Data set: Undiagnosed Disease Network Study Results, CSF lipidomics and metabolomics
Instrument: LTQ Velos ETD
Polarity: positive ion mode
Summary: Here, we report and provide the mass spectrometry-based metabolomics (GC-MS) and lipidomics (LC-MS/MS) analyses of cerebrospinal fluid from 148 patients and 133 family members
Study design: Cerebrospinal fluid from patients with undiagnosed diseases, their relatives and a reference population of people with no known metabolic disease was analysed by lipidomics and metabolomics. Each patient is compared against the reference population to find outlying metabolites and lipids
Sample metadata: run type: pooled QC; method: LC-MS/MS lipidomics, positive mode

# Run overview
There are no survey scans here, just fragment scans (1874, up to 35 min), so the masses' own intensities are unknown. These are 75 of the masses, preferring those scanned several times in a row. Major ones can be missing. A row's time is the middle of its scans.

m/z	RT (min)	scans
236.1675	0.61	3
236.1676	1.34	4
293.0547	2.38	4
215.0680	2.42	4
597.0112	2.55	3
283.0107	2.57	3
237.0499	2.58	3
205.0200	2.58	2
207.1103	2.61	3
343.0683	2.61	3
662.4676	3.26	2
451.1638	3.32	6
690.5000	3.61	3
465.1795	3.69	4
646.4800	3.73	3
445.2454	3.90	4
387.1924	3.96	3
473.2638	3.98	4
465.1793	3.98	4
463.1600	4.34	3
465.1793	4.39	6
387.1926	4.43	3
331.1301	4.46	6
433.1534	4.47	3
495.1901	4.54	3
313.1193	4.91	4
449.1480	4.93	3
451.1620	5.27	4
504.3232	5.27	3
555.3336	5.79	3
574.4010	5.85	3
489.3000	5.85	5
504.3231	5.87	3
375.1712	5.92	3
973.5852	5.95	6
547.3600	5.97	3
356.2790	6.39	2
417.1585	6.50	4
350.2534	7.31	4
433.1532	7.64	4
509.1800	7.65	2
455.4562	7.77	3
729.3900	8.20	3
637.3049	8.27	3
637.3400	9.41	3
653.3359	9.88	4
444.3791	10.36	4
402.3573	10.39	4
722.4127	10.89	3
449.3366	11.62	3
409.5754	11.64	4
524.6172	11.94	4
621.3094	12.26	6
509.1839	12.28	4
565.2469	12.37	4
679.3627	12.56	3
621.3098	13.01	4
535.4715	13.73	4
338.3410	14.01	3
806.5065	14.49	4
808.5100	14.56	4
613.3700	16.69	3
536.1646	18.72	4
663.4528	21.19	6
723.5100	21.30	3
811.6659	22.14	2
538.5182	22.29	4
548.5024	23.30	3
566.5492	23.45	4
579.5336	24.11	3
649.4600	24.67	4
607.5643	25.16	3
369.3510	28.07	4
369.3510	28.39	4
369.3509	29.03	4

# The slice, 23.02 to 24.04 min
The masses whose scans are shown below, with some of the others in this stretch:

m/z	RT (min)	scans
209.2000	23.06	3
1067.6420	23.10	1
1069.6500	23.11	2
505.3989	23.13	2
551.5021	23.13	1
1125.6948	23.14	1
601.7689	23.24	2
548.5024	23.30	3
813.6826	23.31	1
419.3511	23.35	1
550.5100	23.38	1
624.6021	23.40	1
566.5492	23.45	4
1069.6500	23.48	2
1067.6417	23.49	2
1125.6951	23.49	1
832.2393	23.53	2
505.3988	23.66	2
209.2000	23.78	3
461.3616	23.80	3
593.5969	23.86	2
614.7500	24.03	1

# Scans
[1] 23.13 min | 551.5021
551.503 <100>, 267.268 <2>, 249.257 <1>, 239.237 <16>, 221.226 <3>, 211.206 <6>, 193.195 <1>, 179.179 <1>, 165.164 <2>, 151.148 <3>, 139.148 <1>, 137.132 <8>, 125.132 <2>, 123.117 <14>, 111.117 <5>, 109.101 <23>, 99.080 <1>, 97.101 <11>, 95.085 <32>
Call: Ion formula C35H67O4+; adduct and structure open. (p = 1.00). Likely class: Glycerolipids.
Peak formulas, by exact mass:
  m/z 95.085 C7H11+
  m/z 97.101 C7H13+
  m/z 109.101 C8H13+
  m/z 111.117 C8H15+
  m/z 123.117 C9H15+
  m/z 125.132 C9H17+
  m/z 137.132 C10H17+
  m/z 151.148 C11H19+
  m/z 165.164 C12H21+
  m/z 211.206 C14H27O+
  m/z 221.226 C16H29+
  m/z 239.237 C16H31O+
  m/z 267.268 C18H35O+
  m/z 551.503 C35H67O4+ (precursor)

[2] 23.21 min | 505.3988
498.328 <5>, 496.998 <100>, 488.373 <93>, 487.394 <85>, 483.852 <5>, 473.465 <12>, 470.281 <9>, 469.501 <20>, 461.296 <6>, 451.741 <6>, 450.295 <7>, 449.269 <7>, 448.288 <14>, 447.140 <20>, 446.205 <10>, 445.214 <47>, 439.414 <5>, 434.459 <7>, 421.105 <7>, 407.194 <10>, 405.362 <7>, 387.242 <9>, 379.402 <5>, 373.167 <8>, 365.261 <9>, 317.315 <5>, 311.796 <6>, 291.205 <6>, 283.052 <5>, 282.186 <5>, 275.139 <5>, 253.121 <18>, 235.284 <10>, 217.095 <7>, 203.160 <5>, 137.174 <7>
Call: Ion formula probably C30H53N2O4+.

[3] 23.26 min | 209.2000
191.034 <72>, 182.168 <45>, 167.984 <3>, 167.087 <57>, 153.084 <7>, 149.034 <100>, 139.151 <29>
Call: Ion formula probably C13H25N2+. This scan alone may not settle the call. Some main peaks are unassigned, so the spectrum may be mixed.

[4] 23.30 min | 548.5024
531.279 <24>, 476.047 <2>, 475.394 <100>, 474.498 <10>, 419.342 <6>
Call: Ion formula C35H66NO3+; adduct and structure open. This scan alone may not settle the call. Some main peaks are unassigned, so the spectrum may be mixed.

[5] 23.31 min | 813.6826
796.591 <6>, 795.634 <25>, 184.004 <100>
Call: Ion formula probably C47H94N2O6P+. This scan alone may not settle the call.

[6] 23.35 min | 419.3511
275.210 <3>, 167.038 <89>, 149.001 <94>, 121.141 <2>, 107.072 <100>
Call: Ion formula probably C27H47O3+. This scan alone may not settle the call. Some main peaks are unassigned, so the spectrum may be mixed.

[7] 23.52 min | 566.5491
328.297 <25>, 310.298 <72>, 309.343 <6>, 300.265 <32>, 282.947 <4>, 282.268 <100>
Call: Ion formula C36H72NO3+; adduct and structure open. This scan alone may not settle the call. Some main peaks are unassigned, so the spectrum may be mixed.

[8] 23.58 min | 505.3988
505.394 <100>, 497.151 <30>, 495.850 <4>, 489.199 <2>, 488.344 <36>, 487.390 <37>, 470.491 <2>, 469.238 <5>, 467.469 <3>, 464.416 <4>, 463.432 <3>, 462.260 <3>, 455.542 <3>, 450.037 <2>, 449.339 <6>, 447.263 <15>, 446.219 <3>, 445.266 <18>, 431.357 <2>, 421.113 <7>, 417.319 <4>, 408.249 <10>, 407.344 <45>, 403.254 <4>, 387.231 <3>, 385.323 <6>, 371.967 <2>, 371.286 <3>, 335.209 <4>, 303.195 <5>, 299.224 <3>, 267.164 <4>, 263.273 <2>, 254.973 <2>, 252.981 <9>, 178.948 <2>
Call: Mass differences fit H2O to 487.390, C4H8 to 449.339.

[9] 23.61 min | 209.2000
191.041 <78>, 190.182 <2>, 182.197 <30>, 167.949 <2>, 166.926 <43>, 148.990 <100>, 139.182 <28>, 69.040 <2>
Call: Ion formula probably C13H25N2+. This scan alone may not settle the call. Some main peaks are unassigned, so the spectrum may be mixed.

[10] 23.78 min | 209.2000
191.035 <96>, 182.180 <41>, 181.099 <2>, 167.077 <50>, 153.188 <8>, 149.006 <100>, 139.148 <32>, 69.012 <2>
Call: Ion formula probably C13H25N2+. This scan alone may not settle the call. Some main peaks are unassigned, so the spectrum may be mixed.

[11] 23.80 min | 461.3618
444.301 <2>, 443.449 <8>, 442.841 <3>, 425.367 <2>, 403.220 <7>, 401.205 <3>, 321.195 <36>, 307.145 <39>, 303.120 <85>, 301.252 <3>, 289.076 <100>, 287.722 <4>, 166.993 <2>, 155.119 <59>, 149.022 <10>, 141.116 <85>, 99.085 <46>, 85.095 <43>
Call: Ion formula probably C29H49O4+. This scan alone may not settle the call. Some main peaks are unassigned, so the spectrum may be mixed.

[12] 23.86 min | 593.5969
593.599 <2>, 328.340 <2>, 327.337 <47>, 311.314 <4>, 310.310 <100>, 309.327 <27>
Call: [M+H]+ of C38H76N2O2; probably CCCCCCCCCCCCCCCCCC(=O)NCCNC(=O)CCCCCCCCCCCCCCCCC or a near isomer. (p = 0.75). Likely class: Fatty Acyls.
Peak formulas, by exact mass:
  m/z 309.327 C20H41N2+
  m/z 310.310 C20H40NO+
  m/z 327.337 C20H43N2O+
  m/z 593.599 C38H77N2O2+ (precursor)

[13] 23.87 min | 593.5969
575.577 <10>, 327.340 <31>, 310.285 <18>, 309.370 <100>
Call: Ion formula probably C38H77N2O2+. This scan alone may not settle the call. Some main peaks are unassigned, so the spectrum may be mixed.

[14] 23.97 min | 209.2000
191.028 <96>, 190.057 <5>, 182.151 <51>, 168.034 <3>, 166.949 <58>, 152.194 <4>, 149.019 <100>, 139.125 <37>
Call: Ion formula C13H25N2+; adduct and structure open. This scan alone may not settle the call. Some main peaks are unassigned, so the spectrum may be mixed.

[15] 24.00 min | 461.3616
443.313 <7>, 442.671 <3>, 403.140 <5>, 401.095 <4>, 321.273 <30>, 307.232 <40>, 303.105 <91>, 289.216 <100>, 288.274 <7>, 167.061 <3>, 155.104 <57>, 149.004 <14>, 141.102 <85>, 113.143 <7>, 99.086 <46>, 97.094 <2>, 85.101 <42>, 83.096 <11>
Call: Ion formula probably C29H49O4+. This scan alone may not settle the call. Some main peaks are unassigned, so the spectrum may be mixed.

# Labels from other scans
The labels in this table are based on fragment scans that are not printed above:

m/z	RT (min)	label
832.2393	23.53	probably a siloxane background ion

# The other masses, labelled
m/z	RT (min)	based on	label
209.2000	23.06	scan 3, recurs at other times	tentatively C13H25N2+ (the spectrum may be mixed) (perhaps background, or a peak's tail)
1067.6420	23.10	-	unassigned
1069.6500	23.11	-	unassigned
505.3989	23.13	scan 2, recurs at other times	tentatively C30H53N2O4+ (perhaps background, or a peak's tail)
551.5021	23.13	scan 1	C35H67O4+
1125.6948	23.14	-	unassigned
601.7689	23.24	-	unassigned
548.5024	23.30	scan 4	probably C35H66NO3+ (the spectrum may be mixed)
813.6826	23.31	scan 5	tentatively C47H94N2O6P+
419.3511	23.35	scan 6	tentatively C27H47O3+ (the spectrum may be mixed)
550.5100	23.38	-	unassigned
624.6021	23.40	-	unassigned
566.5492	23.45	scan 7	probably C36H72NO3+ (the spectrum may be mixed)
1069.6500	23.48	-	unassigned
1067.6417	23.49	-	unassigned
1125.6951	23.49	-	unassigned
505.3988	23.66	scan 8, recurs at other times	unassigned (perhaps background, or a peak's tail)
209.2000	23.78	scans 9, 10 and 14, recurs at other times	tentatively C13H25N2+ (the spectrum may be mixed) (perhaps background, or a peak's tail)
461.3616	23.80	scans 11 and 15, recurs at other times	tentatively C29H49O4+ (the spectrum may be mixed) (perhaps background, or a peak's tail)
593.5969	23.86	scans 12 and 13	likely CCCCCCCCCCCCCCCCCC(=O)NCCNC(=O)CCCCCCCCCCCCCCCCC or an isomer, C38H76N2O2 [M+H]+, usually a lab contaminant
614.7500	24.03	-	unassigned